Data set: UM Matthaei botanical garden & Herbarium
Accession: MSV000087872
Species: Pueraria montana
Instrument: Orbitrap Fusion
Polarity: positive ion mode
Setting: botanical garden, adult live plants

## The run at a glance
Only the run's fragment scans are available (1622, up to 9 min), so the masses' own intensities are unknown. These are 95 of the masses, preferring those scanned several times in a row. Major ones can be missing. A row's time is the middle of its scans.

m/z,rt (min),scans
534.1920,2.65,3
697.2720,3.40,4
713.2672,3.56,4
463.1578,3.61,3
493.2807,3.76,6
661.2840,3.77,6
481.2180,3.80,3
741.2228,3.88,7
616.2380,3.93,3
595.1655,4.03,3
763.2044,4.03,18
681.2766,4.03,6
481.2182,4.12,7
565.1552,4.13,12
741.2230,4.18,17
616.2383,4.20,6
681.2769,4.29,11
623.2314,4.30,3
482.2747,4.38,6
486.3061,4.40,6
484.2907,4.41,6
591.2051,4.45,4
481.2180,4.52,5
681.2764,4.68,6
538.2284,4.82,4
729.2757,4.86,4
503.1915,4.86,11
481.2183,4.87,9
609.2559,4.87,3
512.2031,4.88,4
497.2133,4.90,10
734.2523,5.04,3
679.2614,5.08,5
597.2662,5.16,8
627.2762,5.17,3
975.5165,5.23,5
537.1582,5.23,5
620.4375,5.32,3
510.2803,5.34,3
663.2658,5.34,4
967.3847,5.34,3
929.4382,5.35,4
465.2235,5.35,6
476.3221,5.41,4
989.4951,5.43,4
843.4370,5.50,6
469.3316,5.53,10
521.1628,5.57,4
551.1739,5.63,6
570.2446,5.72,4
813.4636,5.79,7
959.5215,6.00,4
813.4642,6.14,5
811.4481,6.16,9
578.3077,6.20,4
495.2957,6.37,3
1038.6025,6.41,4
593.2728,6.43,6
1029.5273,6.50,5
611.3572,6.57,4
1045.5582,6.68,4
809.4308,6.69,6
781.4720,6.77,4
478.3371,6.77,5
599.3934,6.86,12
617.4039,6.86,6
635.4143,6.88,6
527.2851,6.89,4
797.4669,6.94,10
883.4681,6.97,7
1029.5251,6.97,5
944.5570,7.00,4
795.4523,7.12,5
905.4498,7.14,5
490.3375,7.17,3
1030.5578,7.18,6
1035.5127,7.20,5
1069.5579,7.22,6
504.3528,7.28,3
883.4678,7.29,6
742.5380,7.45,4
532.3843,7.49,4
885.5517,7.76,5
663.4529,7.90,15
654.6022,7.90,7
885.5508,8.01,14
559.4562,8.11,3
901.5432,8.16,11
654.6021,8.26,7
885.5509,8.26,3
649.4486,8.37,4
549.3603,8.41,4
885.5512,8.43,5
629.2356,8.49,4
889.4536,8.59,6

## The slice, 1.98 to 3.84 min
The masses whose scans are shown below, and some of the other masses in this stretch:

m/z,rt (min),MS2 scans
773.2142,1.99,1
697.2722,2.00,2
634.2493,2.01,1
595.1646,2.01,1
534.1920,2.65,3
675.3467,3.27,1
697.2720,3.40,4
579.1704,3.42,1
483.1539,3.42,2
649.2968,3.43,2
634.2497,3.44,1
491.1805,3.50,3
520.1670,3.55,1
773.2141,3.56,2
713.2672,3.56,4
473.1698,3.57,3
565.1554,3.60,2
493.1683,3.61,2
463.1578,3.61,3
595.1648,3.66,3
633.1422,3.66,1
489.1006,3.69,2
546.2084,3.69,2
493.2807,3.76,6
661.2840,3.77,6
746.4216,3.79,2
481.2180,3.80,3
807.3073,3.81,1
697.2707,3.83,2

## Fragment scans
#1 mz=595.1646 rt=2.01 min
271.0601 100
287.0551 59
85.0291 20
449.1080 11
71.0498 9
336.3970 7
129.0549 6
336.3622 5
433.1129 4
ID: Composition C27H31O15+; not identified further. Class: Flavonoids.
Annotated peaks: 449.1080 C21H21O11+ | 433.1129 C21H21O10+ | 287.0551 C15H11O6+ | 271.0601 C15H11O5+ | 129.0549 C6H9O3+ | 85.0291 C4H5O2+ | 71.0498 C4H7O+

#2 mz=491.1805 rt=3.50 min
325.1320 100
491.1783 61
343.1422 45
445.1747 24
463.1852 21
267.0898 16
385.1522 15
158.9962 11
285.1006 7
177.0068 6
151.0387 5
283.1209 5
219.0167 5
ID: Candidate ion formulas, none certain: C19H31N4O9S+, score 0.08. Neutral losses: CO to 463.1852, CH2O2 to 445.1747.

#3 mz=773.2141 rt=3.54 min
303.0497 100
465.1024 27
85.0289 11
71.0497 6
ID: C33H41O21+; most likely C33H40O21 as [M+H]+. No structure assigned. Class: Flavonoids.
Annotated peaks: 465.1024 C21H21O12+ | 303.0497 C15H11O7+ | 85.0289 C4H5O2+ | 71.0497 C4H7O+
Ranked candidates for C33H40O21 [M+H]+: CC1OC(OC2C(Oc3c(-c4ccc(O)c(O)c4)oc4cc(OC5OC(CO)C(O)C(O)C5O)cc(O)c4c3=O)OC(CO)C(O)C2O)C(O)C(O)C1O (0.08) | CC1OC(OCC2OC(Oc3c(-c4ccc(O)cc4)oc4cc(O)c(OC5OC(CO)C(O)C(O)C5O)c(O)c4c3=O)C(O)C(O)C2O)C(O)C(O)C1O (0.04) | CC1OC(OCC2OC(Oc3cc(O)c4c(=O)c(OC5OC(CO)C(O)C(O)C5O)c(-c5ccc(O)c(O)c5)oc4c3)C(O)C(O)C2O)C(O)C(O)C1O (0.03) | other (0.85)

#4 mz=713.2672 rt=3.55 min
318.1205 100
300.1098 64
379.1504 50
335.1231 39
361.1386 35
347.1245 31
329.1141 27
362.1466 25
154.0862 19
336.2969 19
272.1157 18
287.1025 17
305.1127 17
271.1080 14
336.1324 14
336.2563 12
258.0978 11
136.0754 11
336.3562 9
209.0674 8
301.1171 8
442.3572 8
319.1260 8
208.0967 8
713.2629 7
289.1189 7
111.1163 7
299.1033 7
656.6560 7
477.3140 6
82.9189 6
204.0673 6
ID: By mass alone: 154.0862 C8H12NO2+, 111.1163 C8H15+.

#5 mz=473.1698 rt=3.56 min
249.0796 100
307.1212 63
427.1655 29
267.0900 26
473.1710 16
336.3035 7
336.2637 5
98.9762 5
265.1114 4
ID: Candidate ion formulas, none certain: C19H29N4O8S+, score 0.22. Neutral losses: CH2O2 to 427.1655.

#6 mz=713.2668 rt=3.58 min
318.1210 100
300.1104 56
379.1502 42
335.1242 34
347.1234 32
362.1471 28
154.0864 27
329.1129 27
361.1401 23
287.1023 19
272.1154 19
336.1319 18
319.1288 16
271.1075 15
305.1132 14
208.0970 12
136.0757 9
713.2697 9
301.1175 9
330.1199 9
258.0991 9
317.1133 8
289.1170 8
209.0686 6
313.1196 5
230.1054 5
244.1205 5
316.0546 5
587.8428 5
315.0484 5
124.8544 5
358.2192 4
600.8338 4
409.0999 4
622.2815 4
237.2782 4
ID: By mass alone: 154.0864 C8H12NO2+, 136.0757 C8H10NO+.

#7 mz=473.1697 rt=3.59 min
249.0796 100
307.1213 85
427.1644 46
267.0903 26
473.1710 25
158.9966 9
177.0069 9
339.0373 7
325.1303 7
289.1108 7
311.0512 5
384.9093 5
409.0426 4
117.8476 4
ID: Candidate ion formulas, none certain: C19H29N4O8S+, score 0.27. Neutral losses: CH2O2 to 427.1644.

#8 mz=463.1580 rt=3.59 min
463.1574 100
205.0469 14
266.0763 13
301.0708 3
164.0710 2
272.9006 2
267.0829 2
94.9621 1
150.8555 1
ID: C21H28NaO10+; most likely C21H28O10 as [M+Na]+. No structure assigned.
Annotated peaks: 463.1574 precursor | 267.0829 C11H16NaO6+ | 266.0763 C11H15NaO6+• | 205.0469 C9H10NaO4+
Ranked candidates for C21H28O10 [M+Na]+: COc1cc(C(O)C(CO)Oc2c(OC)cc(C(O)C(O)CO)cc2OC)ccc1O (0.49) | other (0.51)

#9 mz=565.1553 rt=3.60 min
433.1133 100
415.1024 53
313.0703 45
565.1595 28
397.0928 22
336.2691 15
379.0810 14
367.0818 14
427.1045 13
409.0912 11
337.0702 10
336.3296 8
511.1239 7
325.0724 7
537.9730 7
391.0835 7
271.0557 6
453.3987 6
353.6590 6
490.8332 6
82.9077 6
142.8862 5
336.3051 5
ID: C26H29O14+; most likely C26H28O14 as [M+H]+. No structure assigned.
Annotated peaks: 565.1595 precursor | 511.1239 C26H23O11+ | 433.1133 C21H21O10+ | 427.1045 C22H19O9+ | 415.1024 C21H19O9+ | 397.0928 C21H17O8+ | 367.0818 C20H15O7+ | 337.0702 C19H13O6+ | 313.0703 C17H13O6+
Ranked candidates for C26H28O14 [M+H]+: O=c1cc(-c2ccc(O)cc2)oc2c(C3OC(CO)C(O)C(O)C3OC3OCC(O)C(O)C3O)c(O)cc(O)c12 (0.34) | Isovitexin 2''-O-arabinoside, O=c1cc(-c2ccc(O)cc2)oc2cc(O)c(C3OC(CO)C(O)C(O)C3OC3OCC(O)C(O)C3O)c(O)c12 (0.13) | other (0.53)

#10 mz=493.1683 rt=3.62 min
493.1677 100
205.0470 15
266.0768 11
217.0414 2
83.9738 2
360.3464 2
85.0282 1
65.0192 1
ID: C22H30NaO11+; most likely C22H30O11 as [M+Na]+. No structure assigned. A better scan would help confirm this.
Annotated peaks: 493.1677 precursor | 266.0768 C11H15NaO6+• | 205.0470 C9H10NaO4+ | 85.0282 C4H5O2+
Ranked candidates for C22H30O11 [M+Na]+: COc1cc(C(O)C(CO)Oc2c(OC)cc(C(O)C(O)CO)cc2OC)cc(OC)c1O (in silico) (0.15) | other (0.85)

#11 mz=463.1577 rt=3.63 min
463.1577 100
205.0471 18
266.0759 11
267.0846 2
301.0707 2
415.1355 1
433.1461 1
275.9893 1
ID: Tentatively COc1cc(C(O)C(CO)Oc2c(OC)cc(C(O)C(O)CO)cc2OC)ccc1O (C21H28O10, [M+Na]+).
Annotated peaks: 463.1577 precursor | 433.1461 C20H26NaO9+ | 415.1355 C20H24NaO8+ | 267.0846 C11H16NaO6+ | 266.0759 C11H15NaO6+• | 205.0471 C9H10NaO4+
Ranked candidates for C21H28O10 [M+Na]+: COc1cc(C(O)C(CO)Oc2c(OC)cc(C(O)C(O)CO)cc2OC)ccc1O (0.60) | other (0.40)

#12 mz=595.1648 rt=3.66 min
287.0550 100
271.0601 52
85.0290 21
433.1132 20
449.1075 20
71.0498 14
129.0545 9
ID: Composition C27H31O15+; not identified further. Class: Flavonoids.
Annotated peaks: 449.1075 C21H21O11+ | 433.1132 C21H21O10+ | 287.0550 C15H11O6+ | 271.0601 C15H11O5+ | 129.0545 C6H9O3+ | 85.0290 C4H5O2+ | 71.0498 C4H7O+

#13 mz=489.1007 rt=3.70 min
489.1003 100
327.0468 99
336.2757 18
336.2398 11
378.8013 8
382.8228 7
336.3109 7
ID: Tentative composition C21H22NaO12+.
Annotated peaks: 489.1003 precursor | 327.0468 C15H12NaO7+

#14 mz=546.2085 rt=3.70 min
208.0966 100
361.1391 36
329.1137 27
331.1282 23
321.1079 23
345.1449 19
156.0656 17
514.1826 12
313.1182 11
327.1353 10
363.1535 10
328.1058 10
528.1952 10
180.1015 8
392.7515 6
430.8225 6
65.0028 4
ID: Tentative composition C26H32N3O10+.
Annotated peaks: 514.1826 C25H28N3O9+ | 363.1535 C18H23N2O6+ | 361.1391 C18H21N2O6+ | 345.1449 C18H21N2O5+ | 331.1282 C17H19N2O5+ | 329.1137 C17H17N2O5+ | 327.1353 C18H19N2O4+ | 321.1079 C15H17N2O6+ | 313.1182 C17H17N2O4+ | 208.0966 C11H14NO3+ | 180.1015 C10H14NO2+ | 156.0656 C7H10NO3+ | 65.0028 C4HO+

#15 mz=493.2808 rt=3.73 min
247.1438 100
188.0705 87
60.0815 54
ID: Composition C28H37N4O4+; not identified further.
Annotated peaks: 247.1438 C14H19N2O2+ | 188.0705 C11H10NO2+ | 60.0815 C3H10N+

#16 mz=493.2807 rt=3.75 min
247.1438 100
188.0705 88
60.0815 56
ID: Composition C28H37N4O4+; not identified further.
Annotated peaks: 247.1438 C14H19N2O2+ | 188.0705 C11H10NO2+ | 60.0815 C3H10N+

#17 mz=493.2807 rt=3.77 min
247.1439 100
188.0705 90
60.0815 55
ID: Composition C28H37N4O4+; not identified further.
Annotated peaks: 247.1439 C14H19N2O2+ | 188.0705 C11H10NO2+ | 60.0815 C3H10N+

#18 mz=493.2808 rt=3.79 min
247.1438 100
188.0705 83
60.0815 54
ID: Composition C28H37N4O4+; not identified further.
Annotated peaks: 247.1438 C14H19N2O2+ | 188.0705 C11H10NO2+ | 60.0815 C3H10N+

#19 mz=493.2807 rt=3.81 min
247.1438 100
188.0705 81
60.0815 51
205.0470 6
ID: Composition C28H37N4O4+; not identified further.
Annotated peaks: 247.1438 C14H19N2O2+ | 188.0705 C11H10NO2+ | 60.0815 C3H10N+

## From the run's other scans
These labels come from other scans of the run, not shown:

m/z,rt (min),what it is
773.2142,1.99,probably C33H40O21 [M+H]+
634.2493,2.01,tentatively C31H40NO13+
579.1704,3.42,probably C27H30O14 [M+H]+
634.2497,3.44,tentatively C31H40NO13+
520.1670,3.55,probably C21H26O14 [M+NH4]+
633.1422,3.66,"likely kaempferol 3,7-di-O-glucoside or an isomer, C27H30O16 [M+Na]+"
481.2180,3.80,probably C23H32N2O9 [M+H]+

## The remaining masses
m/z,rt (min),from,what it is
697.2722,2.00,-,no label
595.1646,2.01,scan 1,C27H31O15+
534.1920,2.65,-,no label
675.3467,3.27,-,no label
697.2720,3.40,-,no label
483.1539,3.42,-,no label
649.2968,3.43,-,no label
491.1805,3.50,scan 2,no label
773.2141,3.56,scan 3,probably C33H40O21 [M+H]+
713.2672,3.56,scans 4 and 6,no label
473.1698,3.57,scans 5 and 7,no label
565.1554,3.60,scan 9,probably C26H28O14 [M+H]+
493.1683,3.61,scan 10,probably C22H30O11 [M+Na]+
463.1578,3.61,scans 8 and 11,"tentatively COc1cc(C(O)C(CO)Oc2c(OC)cc(C(O)C(O)CO)cc2OC)ccc1O, C21H28O10 [M+Na]+"
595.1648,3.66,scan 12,C27H31O15+
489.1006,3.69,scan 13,tentatively C21H22NaO12+
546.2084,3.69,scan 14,tentatively C26H32N3O10+
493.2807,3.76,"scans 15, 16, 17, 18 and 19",C28H37N4O4+
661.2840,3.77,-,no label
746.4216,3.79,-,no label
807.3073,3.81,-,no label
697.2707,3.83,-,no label